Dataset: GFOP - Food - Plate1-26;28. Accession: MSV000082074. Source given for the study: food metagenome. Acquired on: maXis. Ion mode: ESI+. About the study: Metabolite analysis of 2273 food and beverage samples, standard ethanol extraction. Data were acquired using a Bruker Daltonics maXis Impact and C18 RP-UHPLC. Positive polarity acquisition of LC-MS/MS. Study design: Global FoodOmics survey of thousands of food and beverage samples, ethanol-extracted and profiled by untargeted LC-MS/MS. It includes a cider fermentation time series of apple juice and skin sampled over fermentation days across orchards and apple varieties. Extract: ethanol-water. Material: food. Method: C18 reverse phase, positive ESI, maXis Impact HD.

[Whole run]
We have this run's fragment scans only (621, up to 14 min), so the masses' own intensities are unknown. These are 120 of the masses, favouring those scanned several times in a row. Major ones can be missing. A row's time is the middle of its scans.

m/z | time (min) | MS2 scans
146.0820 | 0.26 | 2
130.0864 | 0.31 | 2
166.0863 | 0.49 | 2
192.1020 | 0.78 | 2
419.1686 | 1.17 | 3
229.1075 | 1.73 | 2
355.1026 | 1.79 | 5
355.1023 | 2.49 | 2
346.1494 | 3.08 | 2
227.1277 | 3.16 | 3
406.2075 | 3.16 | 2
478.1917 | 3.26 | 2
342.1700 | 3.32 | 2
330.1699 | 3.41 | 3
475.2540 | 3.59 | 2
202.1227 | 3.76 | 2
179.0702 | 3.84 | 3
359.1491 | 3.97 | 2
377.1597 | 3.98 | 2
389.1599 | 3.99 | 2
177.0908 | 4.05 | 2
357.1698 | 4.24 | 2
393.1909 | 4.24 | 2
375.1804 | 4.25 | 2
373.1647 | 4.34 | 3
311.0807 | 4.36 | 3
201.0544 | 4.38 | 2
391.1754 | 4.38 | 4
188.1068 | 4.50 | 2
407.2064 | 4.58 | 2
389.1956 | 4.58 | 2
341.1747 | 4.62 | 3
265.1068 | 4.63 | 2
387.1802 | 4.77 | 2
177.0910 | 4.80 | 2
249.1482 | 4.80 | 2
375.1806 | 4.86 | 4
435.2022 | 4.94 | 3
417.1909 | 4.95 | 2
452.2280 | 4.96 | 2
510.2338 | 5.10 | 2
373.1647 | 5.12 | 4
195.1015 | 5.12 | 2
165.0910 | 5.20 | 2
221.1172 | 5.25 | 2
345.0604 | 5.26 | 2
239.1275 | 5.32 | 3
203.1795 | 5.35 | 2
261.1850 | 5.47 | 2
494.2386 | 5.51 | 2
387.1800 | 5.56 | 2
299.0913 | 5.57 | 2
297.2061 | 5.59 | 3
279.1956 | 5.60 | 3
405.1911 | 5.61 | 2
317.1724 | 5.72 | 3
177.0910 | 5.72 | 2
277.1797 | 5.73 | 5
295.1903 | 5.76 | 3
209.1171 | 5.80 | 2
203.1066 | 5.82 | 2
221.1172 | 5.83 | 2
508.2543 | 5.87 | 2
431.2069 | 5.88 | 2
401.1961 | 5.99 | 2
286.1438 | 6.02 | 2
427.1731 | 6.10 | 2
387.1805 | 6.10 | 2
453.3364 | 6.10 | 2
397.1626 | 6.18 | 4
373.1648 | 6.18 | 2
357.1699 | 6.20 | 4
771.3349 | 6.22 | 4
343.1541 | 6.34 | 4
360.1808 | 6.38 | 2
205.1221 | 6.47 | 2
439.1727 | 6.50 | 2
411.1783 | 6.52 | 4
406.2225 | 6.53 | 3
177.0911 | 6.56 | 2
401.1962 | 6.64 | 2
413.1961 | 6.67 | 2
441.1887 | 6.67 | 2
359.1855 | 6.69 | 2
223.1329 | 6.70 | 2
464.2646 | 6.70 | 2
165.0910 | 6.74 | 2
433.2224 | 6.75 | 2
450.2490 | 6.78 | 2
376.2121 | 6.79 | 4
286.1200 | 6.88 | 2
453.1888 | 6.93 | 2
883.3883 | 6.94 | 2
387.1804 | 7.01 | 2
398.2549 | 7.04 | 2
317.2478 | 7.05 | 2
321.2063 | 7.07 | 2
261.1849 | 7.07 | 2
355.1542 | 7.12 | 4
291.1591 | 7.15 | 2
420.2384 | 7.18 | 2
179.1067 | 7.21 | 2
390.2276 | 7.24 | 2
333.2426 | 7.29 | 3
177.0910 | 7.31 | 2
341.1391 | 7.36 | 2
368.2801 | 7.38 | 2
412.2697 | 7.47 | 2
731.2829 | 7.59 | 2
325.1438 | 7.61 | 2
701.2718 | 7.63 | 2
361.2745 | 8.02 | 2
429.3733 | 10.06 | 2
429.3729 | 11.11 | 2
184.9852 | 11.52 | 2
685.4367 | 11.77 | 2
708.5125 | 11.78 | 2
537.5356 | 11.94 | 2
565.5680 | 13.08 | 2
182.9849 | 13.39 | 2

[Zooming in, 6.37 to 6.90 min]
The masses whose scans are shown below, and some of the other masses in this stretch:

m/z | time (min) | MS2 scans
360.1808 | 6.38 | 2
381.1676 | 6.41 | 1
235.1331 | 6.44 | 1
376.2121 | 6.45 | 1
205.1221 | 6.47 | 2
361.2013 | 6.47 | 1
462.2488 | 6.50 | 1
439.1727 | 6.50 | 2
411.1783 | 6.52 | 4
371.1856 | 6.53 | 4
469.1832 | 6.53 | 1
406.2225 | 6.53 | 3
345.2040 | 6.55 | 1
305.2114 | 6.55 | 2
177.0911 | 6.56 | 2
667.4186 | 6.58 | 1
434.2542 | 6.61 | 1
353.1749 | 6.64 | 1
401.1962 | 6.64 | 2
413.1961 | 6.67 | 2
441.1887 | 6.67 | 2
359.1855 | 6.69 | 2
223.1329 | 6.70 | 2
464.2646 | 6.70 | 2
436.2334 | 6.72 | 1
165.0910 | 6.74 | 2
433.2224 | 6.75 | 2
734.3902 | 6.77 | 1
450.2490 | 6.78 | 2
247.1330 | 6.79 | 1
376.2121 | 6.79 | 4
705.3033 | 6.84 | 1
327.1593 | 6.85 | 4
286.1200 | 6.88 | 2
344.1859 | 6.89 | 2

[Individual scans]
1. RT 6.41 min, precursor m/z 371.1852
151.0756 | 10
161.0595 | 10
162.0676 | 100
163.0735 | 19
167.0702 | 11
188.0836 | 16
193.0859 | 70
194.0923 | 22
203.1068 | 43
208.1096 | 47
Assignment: Ion C22H27O5+, likely [M+H]+ of C22H26O5; structure open.
Structure candidates, most likely first: C=CCc1ccc(OC(C)C(O)c2cc(OC)c(OC)c(OC)c2)c(OC)c1 as [M+H-H2O]+ 0.07 | C=CCc1cc(OC)c2c(c1)C(C)C(c1cc(OC)c(OC)c(OC)c1)O2 as [M+H]+ (in silico) 0.06 | C=CCc1cc2c(cc1OC)OC(c1cc(OC)c(OC)c(OC)c1)C2C as [M+H]+ (in silico) 0.05 | other 0.82
Assigned peaks: 151.0756 C9H11O2+ | 161.0595 C10H9O2+ | 162.0676 C10H10O2+• | 167.0702 C9H11O3+ | 188.0836 C12H12O2+• | 193.0859 C11H13O3+ | 203.1068 C13H15O2+ | 208.1096 C12H16O3+•

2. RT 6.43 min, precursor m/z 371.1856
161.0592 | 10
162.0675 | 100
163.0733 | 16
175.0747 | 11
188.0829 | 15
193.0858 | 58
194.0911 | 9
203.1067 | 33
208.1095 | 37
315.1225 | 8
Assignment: The ion is C22H27O5+.
Assigned peaks: 161.0592 C10H9O2+ | 162.0675 C10H10O2+• | 175.0747 C11H11O2+ | 188.0829 C12H12O2+• | 193.0858 C11H13O3+ | 203.1067 C13H15O2+ | 208.1095 C12H16O3+• | 315.1225 C18H19O5+ loss of C4H8

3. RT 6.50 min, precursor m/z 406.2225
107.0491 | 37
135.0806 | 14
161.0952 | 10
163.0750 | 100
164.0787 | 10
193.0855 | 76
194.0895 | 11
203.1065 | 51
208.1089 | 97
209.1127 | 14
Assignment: [M+NH4]+ of C22H28O6; best candidate, uncertain: C=CCc1ccc(OC(C)C(O)c2cc(OC)c(OC)c(OC)c2)c(OC)c1.
Structure candidates for C22H28O6 [M+NH4]+, most likely first: C=CCc1ccc(OC(C)C(O)c2cc(OC)c(OC)c(OC)c2)c(OC)c1 0.55 | other 0.45
Assigned peaks: 107.0491 C7H7O+ | 135.0806 C9H11O+ | 161.0952 C11H13O+ | 163.0750 C10H11O2+ | 193.0855 C11H13O3+ | 203.1065 C13H15O2+ | 208.1089 C12H16O3+•

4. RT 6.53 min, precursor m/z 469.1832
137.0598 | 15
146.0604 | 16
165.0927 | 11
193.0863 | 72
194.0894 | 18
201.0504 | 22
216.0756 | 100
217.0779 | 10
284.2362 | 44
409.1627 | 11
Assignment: Neutral losses: C2H4O2 to 409.1627. No formula scored well. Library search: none.

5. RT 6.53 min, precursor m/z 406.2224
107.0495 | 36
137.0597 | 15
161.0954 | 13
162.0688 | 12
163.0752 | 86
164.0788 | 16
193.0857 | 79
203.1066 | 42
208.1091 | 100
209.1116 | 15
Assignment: [M+NH4]+ of C22H28O6; best candidate, uncertain: C=CCc1ccc(OC(C)C(O)c2cc(OC)c(OC)c(OC)c2)c(OC)c1.
Structure candidates for C22H28O6 [M+NH4]+, most likely first: C=CCc1ccc(OC(C)C(O)c2cc(OC)c(OC)c(OC)c2)c(OC)c1 0.55 | other 0.45
Assigned peaks: 107.0495 C7H7O+ | 161.0954 C11H13O+ | 163.0752 C10H11O2+ | 193.0857 C11H13O3+ | 203.1066 C13H15O2+ | 208.1091 C12H16O3+•

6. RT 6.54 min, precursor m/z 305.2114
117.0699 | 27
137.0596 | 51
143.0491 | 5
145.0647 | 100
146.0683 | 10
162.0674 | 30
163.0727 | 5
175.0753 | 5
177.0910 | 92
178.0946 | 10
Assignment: The ion is C19H29O3+.
Assigned peaks: 117.0699 C9H9+ | 143.0491 C10H7O+ | 145.0647 C10H9O+ | 162.0674 C10H10O2+• | 175.0753 C11H11O2+ | 177.0910 C11H13O2+

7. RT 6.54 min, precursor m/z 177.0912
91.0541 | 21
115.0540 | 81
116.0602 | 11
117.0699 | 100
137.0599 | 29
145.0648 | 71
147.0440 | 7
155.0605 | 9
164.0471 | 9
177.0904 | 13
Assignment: The ion is C11H13O2+.
Assigned peaks: 91.0541 C7H7+ loss of C4H6O2 | 115.0540 C9H7+ loss of C2H6O2 | 117.0699 C9H9+ loss of C2H4O2 | 145.0648 C10H9O+ loss of CH4O | 147.0440 C9H7O2+ loss of C2H6 | 177.0904 C11H13O2+ (precursor)

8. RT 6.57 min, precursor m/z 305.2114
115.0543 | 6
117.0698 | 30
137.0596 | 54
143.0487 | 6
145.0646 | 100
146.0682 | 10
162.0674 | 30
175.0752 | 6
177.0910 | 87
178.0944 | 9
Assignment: The ion is C19H29O3+. Likely class: Phenols.
Assigned peaks: 115.0543 C9H7+ | 117.0698 C9H9+ | 143.0487 C10H7O+ | 145.0646 C10H9O+ | 162.0674 C10H10O2+• | 175.0752 C11H11O2+ | 177.0910 C11H13O2+

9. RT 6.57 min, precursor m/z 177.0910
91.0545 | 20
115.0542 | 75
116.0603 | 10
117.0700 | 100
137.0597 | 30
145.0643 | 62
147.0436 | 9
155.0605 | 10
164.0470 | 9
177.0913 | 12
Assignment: The ion is C11H13O2+.
Assigned peaks: 91.0545 C7H7+ loss of C4H6O2 | 115.0542 C9H7+ loss of C2H6O2 | 117.0700 C9H9+ loss of C2H4O2 | 145.0643 C10H9O+ loss of CH4O | 147.0436 C9H7O2+ loss of C2H6 | 177.0913 C11H13O2+ (precursor)

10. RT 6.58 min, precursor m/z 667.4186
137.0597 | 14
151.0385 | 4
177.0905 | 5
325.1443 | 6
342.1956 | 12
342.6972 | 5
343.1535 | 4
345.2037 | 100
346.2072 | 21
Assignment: The ion is C38H60NaO8+. Likely class: Phenols.
Assigned peaks: 151.0385 C8H7O3+ | 177.0905 C11H13O2+ | 325.1443 C20H21O4+ | 343.1535 C20H23O5+ | 345.2037 C19H30NaO4+

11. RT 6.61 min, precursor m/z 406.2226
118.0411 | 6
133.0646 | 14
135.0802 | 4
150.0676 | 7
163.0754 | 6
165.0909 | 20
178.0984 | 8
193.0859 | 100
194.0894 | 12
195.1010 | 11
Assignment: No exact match. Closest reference: 4-[2-(2,6-dimethoxy-4-prop-2-enylphenoxy)-1-hydroxypropyl]-2-methoxyphenol, C=CCc1cc(OC)c(OC(C)C(O)c2ccc(O)c(OC)c2)c(OC)c1 ([M+NH4]+ 392.2068), shifted by +14.0157 (+CH2). 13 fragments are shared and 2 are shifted. That gives C22H28O6 ([M+NH4]+). Probably one more CH2 (methylated form or homolog); the site is not known. The link is tentative.
Assigned peaks: 133.0646 C9H9O+ | 135.0802 C9H11O+ | 163.0754 C10H11O2+ | 165.0909 C10H13O2+ | 193.0859 C11H13O3+ | 195.1010 C11H15O3+

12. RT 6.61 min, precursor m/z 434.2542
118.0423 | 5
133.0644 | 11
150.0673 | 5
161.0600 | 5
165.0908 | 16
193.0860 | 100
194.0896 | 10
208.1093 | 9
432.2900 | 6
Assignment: Ion C24H36NO6+, likely [M+NH4]+ of C24H32O6; structure open. Likely class: Benzene and substituted derivatives.
Structure candidates for C24H32O6 [M+NH4]+, most likely first: C=CCc1cc(OC)c(OC(C)C(OCC)c2ccc(OC)c(OC)c2)c(OC)c1 (in silico) 0.13 | C=CCc1cc(OC)c(OC(C)C(OC(C)C)c2ccc(O)c(OC)c2)c(OC)c1 0.13 | other 0.74
Assigned peaks: 133.0644 C9H9O+ | 161.0600 C10H9O2+ | 165.0908 C10H13O2+ | 193.0860 C11H13O3+

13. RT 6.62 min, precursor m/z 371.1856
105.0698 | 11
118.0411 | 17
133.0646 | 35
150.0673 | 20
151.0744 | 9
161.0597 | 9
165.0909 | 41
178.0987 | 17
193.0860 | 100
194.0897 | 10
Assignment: [M+H-H2O]+ of C22H28O6; best candidate, uncertain: C=CCc1cc(OC)c(OC(C)C(O)c2ccc(OC)c(OC)c2)c(OC)c1.
Structure candidates for C22H28O6 [M+H-H2O]+, most likely first: C=CCc1cc(OC)c(OC(C)C(O)c2ccc(OC)c(OC)c2)c(OC)c1 0.56 | C=CCc1cc(OC)c(OC(C)C(OC)c2ccc(O)c(OC)c2)c(OC)c1 0.11 | other 0.33
Assigned peaks: 105.0698 C8H9+ | 118.0411 C8H6O+• | 133.0646 C9H9O+ | 150.0673 C9H10O2+• | 151.0744 C9H11O2+ | 161.0597 C10H9O2+ | 165.0909 C10H13O2+ | 178.0987 C11H14O2+• | 193.0860 C11H13O3+

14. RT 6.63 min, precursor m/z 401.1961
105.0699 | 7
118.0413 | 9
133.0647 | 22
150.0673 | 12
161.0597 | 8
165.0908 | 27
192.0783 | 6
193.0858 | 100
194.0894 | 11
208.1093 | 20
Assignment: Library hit: 2-(4-Allyl-2,6-dimethoxyphenoxy)-1-(3,4,5-trimethoxyphenyl)-1-propanol; C23H30O7; [M+H-H2O]+; C=CCc1cc(OC)c(OC(C)C(O)c2cc(OC)c(OC)c(OC)c2)c(OC)c1. Belongs to Lignans, neolignans and related compounds.
Assigned peaks: 105.0699 C8H9+ | 133.0647 C9H9O+ | 150.0673 C9H10O2+• | 161.0597 C10H9O2+ | 165.0908 C10H13O2+ | 193.0858 C11H13O3+ (piece *Oc1c(OC)cc(CC=C)cc1OC) | 208.1093 C12H16O3+•

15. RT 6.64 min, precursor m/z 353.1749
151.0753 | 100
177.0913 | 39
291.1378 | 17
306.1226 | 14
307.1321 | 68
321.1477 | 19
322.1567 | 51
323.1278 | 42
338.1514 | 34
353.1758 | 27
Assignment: The ion is C22H25O4+.
Assigned peaks: 151.0753 C9H11O2+ | 177.0913 C11H13O2+ | 291.1378 C20H19O2+ loss of C2H6O2 | 307.1321 C20H19O3+ loss of C2H6O | 321.1477 C21H21O3+ loss of CH4O | 322.1567 C21H22O3+• | 323.1278 C20H19O4+ loss of C2H6 | 338.1514 C21H22O4+• | 353.1758 C22H25O4+ (precursor)

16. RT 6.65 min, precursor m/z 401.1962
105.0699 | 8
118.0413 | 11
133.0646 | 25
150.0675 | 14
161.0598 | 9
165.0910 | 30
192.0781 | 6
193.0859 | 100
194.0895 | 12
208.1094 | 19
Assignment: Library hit: 2-(4-Allyl-2,6-dimethoxyphenoxy)-1-(3,4,5-trimethoxyphenyl)-1-propanol; C23H30O7; [M+H-H2O]+; C=CCc1cc(OC)c(OC(C)C(O)c2cc(OC)c(OC)c(OC)c2)c(OC)c1. Class: Lignans, neolignans and related compounds.
Assigned peaks: 105.0699 C8H9+ | 118.0413 C8H6O+• | 133.0646 C9H9O+ | 150.0675 C9H10O2+• | 161.0598 C10H9O2+ | 165.0910 C10H13O2+ | 193.0859 C11H13O3+ (piece *Oc1c(OC)cc(CC=C)cc1OC) | 208.1094 C12H16O3+•

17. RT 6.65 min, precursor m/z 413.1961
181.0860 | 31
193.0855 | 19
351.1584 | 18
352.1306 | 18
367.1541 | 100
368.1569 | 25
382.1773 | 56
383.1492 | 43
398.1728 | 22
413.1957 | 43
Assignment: The ion is C24H29O6+.
Assigned peaks: 181.0860 C10H13O3+ | 193.0855 C11H13O3+ | 351.1584 C22H23O4+ loss of C2H6O2 | 352.1306 C21H20O5+• | 367.1541 C22H23O5+ loss of C2H6O | 382.1773 C23H26O5+• | 383.1492 C22H23O6+ loss of C2H6 | 398.1728 C23H26O6+• | 413.1957 C24H29O6+ (precursor)

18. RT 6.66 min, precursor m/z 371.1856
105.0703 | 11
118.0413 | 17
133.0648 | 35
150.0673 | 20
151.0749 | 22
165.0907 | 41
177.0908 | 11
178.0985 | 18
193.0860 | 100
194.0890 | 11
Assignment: [M+H-H2O]+ of C22H28O6; best candidate, uncertain: C=CCc1cc(OC)c(OC(C)C(O)c2ccc(OC)c(OC)c2)c(OC)c1.
Structure candidates for C22H28O6 [M+H-H2O]+, most likely first: C=CCc1cc(OC)c(OC(C)C(O)c2ccc(OC)c(OC)c2)c(OC)c1 0.56 | C=CCc1cc(OC)c(OC(C)C(OC)c2ccc(O)c(OC)c2)c(OC)c1 0.11 | other 0.33
Assigned peaks: 105.0703 C8H9+ | 118.0413 C8H6O+• | 133.0648 C9H9O+ | 150.0673 C9H10O2+• | 151.0749 C9H11O2+ | 165.0907 C10H13O2+ | 177.0908 C11H13O2+ | 178.0985 C11H14O2+• | 193.0860 C11H13O3+

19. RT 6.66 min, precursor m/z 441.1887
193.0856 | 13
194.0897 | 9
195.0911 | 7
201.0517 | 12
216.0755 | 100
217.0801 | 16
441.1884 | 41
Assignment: Tentative: 2-(4-Allyl-2,6-dimethoxyphenoxy)-1-(3,4,5-trimethoxyphenyl)-1-propanol (C23H30O7, [M+Na]+), C=CCc1cc(OC)c(OC(C)C(O)c2cc(OC)c(OC)c(OC)c2)c(OC)c1, or a close isomer.
Assigned peaks: 201.0517 C10H10NaO3+ | 216.0755 C11H13NaO3+• | 441.1884 C23H30NaO7+ (precursor)

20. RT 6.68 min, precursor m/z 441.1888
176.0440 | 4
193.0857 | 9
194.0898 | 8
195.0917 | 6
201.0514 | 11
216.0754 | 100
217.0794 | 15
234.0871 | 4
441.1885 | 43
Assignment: Neutral formula C23H30O7 ([M+Na]+); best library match 2-(4-Allyl-2,6-dimethoxyphenoxy)-1-(3,4,5-trimethoxyphenyl)-1-propanol, SMILES C=CCc1cc(OC)c(OC(C)C(O)c2cc(OC)c(OC)c(OC)c2)c(OC)c1. (Lignans, neolignans and related compounds).
Assigned peaks: 201.0514 C10H10NaO3+ | 216.0754 C11H13NaO3+• | 441.1885 C23H30NaO7+ (precursor)

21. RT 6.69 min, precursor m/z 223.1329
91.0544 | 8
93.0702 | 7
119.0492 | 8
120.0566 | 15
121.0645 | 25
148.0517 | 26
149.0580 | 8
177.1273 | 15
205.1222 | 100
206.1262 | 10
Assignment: Ion C13H19O3+, likely [M+H]+ of C13H18O3; structure open.
Structure candidates for C13H18O3 [M+H]+, most likely first: 1-(2,6-dihydroxy-4-pentylphenyl)ethanone, CCCCCc1cc(O)c(C(C)=O)c(O)c1 0.08 | 2-hydroxy-3-methyl-5-(3-methylbutyl)benzoic acid, Cc1cc(CCC(C)C)cc(C(=O)O)c1O 0.04 | 1-(2,4-dihydroxy-3-pentylphenyl)ethanone, CCCCCc1c(O)ccc(C(C)=O)c1O 0.03 | other 0.85
Assigned peaks: 91.0544 C7H7+ | 93.0702 C7H9+ | 119.0492 C8H7O+ | 120.0566 C8H8O+• | 121.0645 C8H9O+ | 148.0517 C9H8O2+• | 177.1273 C12H17O+ loss of CH2O2 | 205.1222 C13H17O2+ loss of H2O

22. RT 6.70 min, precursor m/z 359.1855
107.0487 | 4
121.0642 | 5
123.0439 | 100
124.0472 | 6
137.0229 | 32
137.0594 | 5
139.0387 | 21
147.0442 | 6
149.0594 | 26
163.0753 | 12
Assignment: [M+H]+ of C21H26O5, probably Malabaricone C, O=C(CCCCCCCCc1ccc(O)c(O)c1)c1c(O)cccc1O. Likely class: Organooxygen compounds.
Structure candidates for C21H26O5 [M+H]+, most likely first: Malabaricone C, O=C(CCCCCCCCc1ccc(O)c(O)c1)c1c(O)cccc1O 0.71 | other 0.29
Assigned peaks: 107.0487 C7H7O+ hydroxybenzyl | 121.0642 C8H9O+ | 123.0439 C7H7O2+ (piece *Cc1ccc(O)c(O)c1) | 137.0229 C7H5O3+ (piece *C(=O)c1c(O)cccc1O) | 139.0387 C7H7O3+ (piece *C(=O)c1c(O)cccc1O) | 147.0442 C9H7O2+ | 149.0594 C9H9O2+ | 163.0753 C10H11O2+

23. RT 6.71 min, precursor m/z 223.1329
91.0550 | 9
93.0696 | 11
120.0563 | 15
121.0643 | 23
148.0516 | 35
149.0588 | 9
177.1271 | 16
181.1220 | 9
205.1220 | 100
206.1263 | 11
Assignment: Ion C13H19O3+, likely [M+H]+ of C13H18O3; structure open.
Structure candidates for C13H18O3 [M+H]+, most likely first: 1-(2,6-dihydroxy-4-pentylphenyl)ethanone, CCCCCc1cc(O)c(C(C)=O)c(O)c1 0.08 | 2-hydroxy-3-methyl-5-(3-methylbutyl)benzoic acid, Cc1cc(CCC(C)C)cc(C(=O)O)c1O 0.04 | 1-(2,4-dihydroxy-3-pentylphenyl)ethanone, CCCCCc1c(O)ccc(C(C)=O)c1O 0.03 | other 0.85
Assigned peaks: 91.0550 C7H7+ | 93.0696 C7H9+ | 120.0563 C8H8O+• | 121.0643 C8H9O+ | 148.0516 C9H8O2+• | 149.0588 C9H9O2+ loss of C4H10O | 177.1271 C12H17O+ loss of CH2O2 | 181.1220 C11H17O2+ loss of C2H2O | 205.1220 C13H17O2+ loss of H2O

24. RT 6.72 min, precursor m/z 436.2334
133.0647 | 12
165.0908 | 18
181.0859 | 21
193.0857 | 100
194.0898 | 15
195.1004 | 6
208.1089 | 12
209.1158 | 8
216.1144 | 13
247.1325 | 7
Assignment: Comes out with scan 14, and the two masses fit one molecule, C23H30O7, as [M+H-H2O]+ there and [M+NH4]+ here. From this scan alone: [M+NH4]+ of C23H30O7; best candidate, uncertain: C=CCc1cc(OC)c(OC(C)C(O)c2cc(OC)c(OC)c(OC)c2)c(OC)c1.
Structure candidates for C23H30O7 [M+NH4]+, most likely first: C=CCc1cc(OC)c(OC(C)C(O)c2cc(OC)c(OC)c(OC)c2)c(OC)c1 0.67 | other 0.33
Assigned peaks: 133.0647 C9H9O+ | 165.0908 C10H13O2+ | 181.0859 C10H13O3+ | 193.0857 C11H13O3+ | 208.1089 C12H16O3+• | 216.1144 C14H16O2+• | 247.1325 C15H19O3+

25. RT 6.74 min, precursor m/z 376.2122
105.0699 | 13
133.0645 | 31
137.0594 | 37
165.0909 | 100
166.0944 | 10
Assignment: [M+NH4]+ of C21H26O5; best candidate, uncertain: C=CCc1cc(OC)c(OC(C)Cc2ccc(O)c(OC)c2)c(OC)c1. Likely class: Phenols.
Structure candidates for C21H26O5 [M+NH4]+, most likely first: C=CCc1cc(OC)c(OC(C)Cc2ccc(O)c(OC)c2)c(OC)c1 0.65 | other 0.35
Assigned peaks: 105.0699 C8H9+ | 133.0645 C9H9O+ | 165.0909 C10H13O2+

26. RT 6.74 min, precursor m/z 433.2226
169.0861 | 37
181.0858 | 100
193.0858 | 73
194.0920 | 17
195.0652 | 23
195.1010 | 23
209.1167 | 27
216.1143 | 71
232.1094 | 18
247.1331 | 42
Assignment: Putatively 3,4-dimethyl-2,5-bis(3,4,5-trimethoxyphenyl)oxolane (C24H32O7, [M+H]+): COc1cc(C2OC(c3cc(OC)c(OC)c(OC)c3)C(C)C2C)cc(OC)c1OC.
Assigned peaks: 169.0861 C9H13O3+ (piece *c1cc(OC)c(OC)c(OC)c1) | 181.0858 C10H13O3+ | 193.0858 C11H13O3+ | 195.0652 C10H11O4+ | 195.1010 C11H15O3+ | 209.1167 C12H17O3+ | 216.1143 C14H16O2+• | 232.1094 C14H16O3+• | 247.1331 C15H19O3+

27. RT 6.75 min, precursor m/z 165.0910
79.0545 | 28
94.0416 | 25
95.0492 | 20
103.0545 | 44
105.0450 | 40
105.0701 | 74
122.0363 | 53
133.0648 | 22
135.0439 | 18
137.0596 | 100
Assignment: [M+H]+ of C10H12O2; a weak lead is Isoeugenol, CC=Cc1ccc(O)c(OC)c1 or something close to it. Likely class: Phenols.
Structure candidates for C10H12O2 [M+H]+, most likely first: Isoeugenol, CC=Cc1ccc(O)c(OC)c1 0.34 | 2-methoxy-5-[(E)-prop-1-enyl]phenol, CC=Cc1ccc(OC)c(O)c1 0.07 | other 0.59
Assigned peaks: 79.0545 C6H7+ loss of C4H6O2 | 94.0416 C6H6O+• | 95.0492 C6H7O+ loss of C4H6O | 103.0545 C8H7+ loss of C2H6O2 | 105.0701 C8H9+ loss of C2H4O2 | 122.0363 C7H6O2+• | 133.0648 C9H9O+ loss of CH4O | 135.0439 C8H7O2+ loss of C2H6

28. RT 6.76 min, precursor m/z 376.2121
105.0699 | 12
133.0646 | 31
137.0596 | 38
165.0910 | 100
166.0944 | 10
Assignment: [M+NH4]+ of C21H26O5; best candidate, uncertain: C=CCc1cc(OC)c(OC(C)Cc2ccc(O)c(OC)c2)c(OC)c1. Likely class: Phenols.
Structure candidates for C21H26O5 [M+NH4]+, most likely first: C=CCc1cc(OC)c(OC(C)Cc2ccc(O)c(OC)c2)c(OC)c1 0.65 | other 0.35
Assigned peaks: 105.0699 C8H9+ | 133.0646 C9H9O+ | 165.0910 C10H13O2+

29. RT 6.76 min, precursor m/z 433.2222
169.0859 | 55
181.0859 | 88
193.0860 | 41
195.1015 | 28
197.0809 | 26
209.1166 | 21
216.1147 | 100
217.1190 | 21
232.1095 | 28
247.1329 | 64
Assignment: [M+H]+, C24H32O7, COc1cc(C2OC(c3cc(OC)c(OC)c(OC)c3)C(C)C2C)cc(OC)c1OC, 3,4-dimethyl-2,5-bis(3,4,5-trimethoxyphenyl)oxolane [level 2]. Compound class: Lignans, neolignans and related compounds / Furanoid lignans.
Assigned peaks: 169.0859 C9H13O3+ (piece *c1cc(OC)c(OC)c(OC)c1) | 181.0859 C10H13O3+ | 193.0860 C11H13O3+ | 195.1015 C11H15O3+ | 197.0809 C10H13O4+ | 209.1166 C12H17O3+ | 216.1147 C14H16O2+• | 232.1095 C14H16O3+• | 247.1329 C15H19O3+

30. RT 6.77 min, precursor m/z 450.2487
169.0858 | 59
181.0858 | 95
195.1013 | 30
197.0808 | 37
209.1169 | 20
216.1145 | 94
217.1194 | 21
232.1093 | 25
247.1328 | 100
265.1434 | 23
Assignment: Appears at about the same time as scan 26, and together they fit one molecule, C24H32O7, as [M+H]+ there and [M+NH4]+ here. [M+NH4]+ of 3,4-dimethyl-2,5-bis(3,4,5-trimethoxyphenyl)oxolane (C24H32O7); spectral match. COc1cc(C2OC(c3cc(OC)c(OC)c(OC)c3)C(C)C2C)cc(OC)c1OC. Compound class: Lignans, neolignans and related compounds > Furanoid lignans.
Assigned peaks: 169.0858 C9H13O3+ (piece *c1cc(OC)c(OC)c(OC)c1) | 181.0858 C10H13O3+ | 195.1013 C11H15O3+ | 197.0808 C10H13O4+ | 209.1169 C12H17O3+ | 216.1145 C14H16O2+• | 232.1093 C14H16O3+• | 247.1328 C15H19O3+ | 265.1434 C15H21O4+ (piece *C1OC(c2cc(OC)c(OC)c(OC)c2)C(C)C1C)

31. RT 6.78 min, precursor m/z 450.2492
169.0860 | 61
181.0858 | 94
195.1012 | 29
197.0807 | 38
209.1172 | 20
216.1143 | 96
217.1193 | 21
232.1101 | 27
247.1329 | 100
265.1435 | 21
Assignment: Comes out with scan 26, and together they fit one molecule, C24H32O7, as [M+H]+ there and [M+NH4]+ here. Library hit: 3,4-dimethyl-2,5-bis(3,4,5-trimethoxyphenyl)oxolane; C24H32O7; [M+NH4]+; COc1cc(C2OC(c3cc(OC)c(OC)c(OC)c3)C(C)C2C)cc(OC)c1OC. Belongs to Lignans, neolignans and related compounds > Furanoid lignans.
Assigned peaks: 169.0860 C9H13O3+ (piece *c1cc(OC)c(OC)c(OC)c1) | 181.0858 C10H13O3+ | 195.1012 C11H15O3+ | 197.0807 C10H13O4+ | 209.1172 C12H17O3+ | 216.1143 C14H16O2+• | 232.1101 C14H16O3+• | 247.1329 C15H19O3+ | 265.1435 C15H21O4+ (piece *C1OC(c2cc(OC)c(OC)c(OC)c2)C(C)C1C)

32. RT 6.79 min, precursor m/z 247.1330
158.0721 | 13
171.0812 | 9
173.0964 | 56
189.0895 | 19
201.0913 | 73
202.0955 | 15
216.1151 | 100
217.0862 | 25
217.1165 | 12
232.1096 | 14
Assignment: Ion C15H19O3+, likely [M+H]+ of C15H18O3; structure open. Likely class: Naphthalenes.
Assigned peaks: 158.0721 C11H10O+• | 171.0812 C12H11O+ loss of C3H8O2 | 173.0964 C12H13O+ loss of C3H6O2 | 201.0913 C13H13O2+ loss of C2H6O | 216.1151 C14H16O2+• | 217.0862 C13H13O3+ loss of C2H6 | 232.1096 C14H16O3+•

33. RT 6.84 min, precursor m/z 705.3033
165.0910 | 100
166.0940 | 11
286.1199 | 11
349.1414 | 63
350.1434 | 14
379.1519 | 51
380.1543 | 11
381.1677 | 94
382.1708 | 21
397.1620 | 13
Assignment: Candidate ion formulas, none certain: C39H49N2O6S2+, score 0.86. If right, neutral C39H48N2O6S2, [M+H]+. Under C39H49N2O6S2+: assigned ions: 381.1677 C27H25S+, 379.1519 C27H23S+, 349.1414 C14H25N2O6S+, 165.0910 C10H13O2+. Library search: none.

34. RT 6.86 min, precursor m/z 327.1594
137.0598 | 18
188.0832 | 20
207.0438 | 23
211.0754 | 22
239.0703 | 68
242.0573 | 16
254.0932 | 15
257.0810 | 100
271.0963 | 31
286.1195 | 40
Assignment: The ion is C20H23O4+.
Assigned peaks: 188.0832 C12H12O2+• | 211.0754 C14H11O2+ | 239.0703 C15H11O3+ loss of C5H12O | 242.0573 C14H10O4+• | 254.0932 C16H14O3+• | 257.0810 C15H13O4+ loss of C5H10 | 271.0963 C16H15O4+ loss of C4H8 | 286.1195 C17H18O4+•

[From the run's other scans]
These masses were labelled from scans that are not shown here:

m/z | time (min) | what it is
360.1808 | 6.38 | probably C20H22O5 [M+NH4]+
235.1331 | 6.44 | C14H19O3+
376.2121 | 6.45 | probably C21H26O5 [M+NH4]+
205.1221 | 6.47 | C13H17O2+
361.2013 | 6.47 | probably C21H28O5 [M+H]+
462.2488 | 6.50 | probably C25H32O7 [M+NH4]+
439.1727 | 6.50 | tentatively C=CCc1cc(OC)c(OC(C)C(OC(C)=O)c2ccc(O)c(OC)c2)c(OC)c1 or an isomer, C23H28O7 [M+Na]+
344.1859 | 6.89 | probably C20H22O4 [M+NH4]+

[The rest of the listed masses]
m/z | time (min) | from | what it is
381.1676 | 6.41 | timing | probably [M+Na]+ of the molecule that gives 376.2121 (C21H26O5)
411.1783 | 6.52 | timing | probably [M+Na]+ of the molecule that gives 406.2225 (C22H28O6)
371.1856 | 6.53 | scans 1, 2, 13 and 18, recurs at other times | tentatively C=CCc1cc(OC)c(OC(C)C(O)c2ccc(OC)c(OC)c2)c(OC)c1, C22H28O6 [M+H-H2O]+ (perhaps background, or a peak's tail)
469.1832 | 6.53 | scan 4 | no label
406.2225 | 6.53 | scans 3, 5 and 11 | tentatively C=CCc1ccc(OC(C)C(O)c2cc(OC)c(OC)c(OC)c2)c(OC)c1, C22H28O6 [M+NH4]+
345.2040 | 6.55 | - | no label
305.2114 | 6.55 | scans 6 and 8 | C19H29O3+
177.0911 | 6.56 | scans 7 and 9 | C11H13O2+
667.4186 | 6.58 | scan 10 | C38H60NaO8+
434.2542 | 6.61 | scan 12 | probably C24H32O6 [M+NH4]+
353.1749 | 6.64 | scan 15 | C22H25O4+
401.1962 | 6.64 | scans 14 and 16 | putatively 2-(4-Allyl-2,6-dimethoxyphenoxy)-1-(3,4,5-trimethoxyphenyl)-1-propanol, C23H30O7 [M+H-H2O]+
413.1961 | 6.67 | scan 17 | C24H29O6+
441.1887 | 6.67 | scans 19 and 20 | putatively 2-(4-Allyl-2,6-dimethoxyphenoxy)-1-(3,4,5-trimethoxyphenyl)-1-propanol, C23H30O7 [M+Na]+
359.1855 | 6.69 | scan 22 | likely Malabaricone C, C21H26O5 [M+H]+
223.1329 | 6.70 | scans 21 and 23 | probably C13H18O3 [M+H]+
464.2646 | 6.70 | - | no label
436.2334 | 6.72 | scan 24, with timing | tentatively C=CCc1cc(OC)c(OC(C)C(O)c2cc(OC)c(OC)c(OC)c2)c(OC)c1, C23H30O7 [M+NH4]+, though it may just be [M+NH4]+ of the molecule that gives 441.1887 (C23H30O7)
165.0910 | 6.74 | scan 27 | tentatively Isoeugenol or an isomer, C10H12O2 [M+H]+
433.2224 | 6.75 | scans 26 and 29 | putatively 3,4-dimethyl-2,5-bis(3,4,5-trimethoxyphenyl)oxolane, C24H32O7 [M+H]+
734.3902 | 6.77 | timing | probably [2M+NH4]+ of the molecule that gives 376.2121 (tentatively C=CCc1cc(OC)c(OC(C)Cc2ccc(O)c(OC)c2)c(OC)c1)
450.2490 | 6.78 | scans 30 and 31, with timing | probably [M+NH4]+ of the molecule that gives 433.2224 (C24H32O7)
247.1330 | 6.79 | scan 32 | probably C15H18O3 [M+H]+
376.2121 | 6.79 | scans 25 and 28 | tentatively C=CCc1cc(OC)c(OC(C)Cc2ccc(O)c(OC)c2)c(OC)c1, C21H26O5 [M+NH4]+
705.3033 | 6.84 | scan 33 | no label
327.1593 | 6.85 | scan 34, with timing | probably [M+H]+ of the molecule that gives 344.1859 (C20H22O4)
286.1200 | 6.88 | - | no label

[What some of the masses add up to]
- At 6.45 min, 2 masses probably come from one molecule, C21H26O5: 376.2121 [M+NH4]+ and 381.1676 [M+Na]+.
- At 6.53 min, 2 masses probably come from one molecule, tentatively C=CCc1ccc(OC(C)C(O)c2cc(OC)c(OC)c(OC)c2)c(OC)c1 (C22H28O6): 406.2225 [M+NH4]+ and 411.1783 [M+Na]+.
- At 6.75 min, 2 masses probably come from one molecule, putatively 3,4-dimethyl-2,5-bis(3,4,5-trimethoxyphenyl)oxolane (C24H32O7): 433.2224 [M+H]+ and 450.2490 [M+NH4]+.
- At 6.79 min, 2 masses probably come from one molecule, tentatively C=CCc1cc(OC)c(OC(C)Cc2ccc(O)c(OC)c2)c(OC)c1 (C21H26O5): 376.2121 [M+NH4]+ and 734.3902 [2M+NH4]+.
- At 6.89 min, 2 masses probably come from one molecule, C20H22O4: 344.1859 [M+NH4]+ and 327.1593 [M+H]+.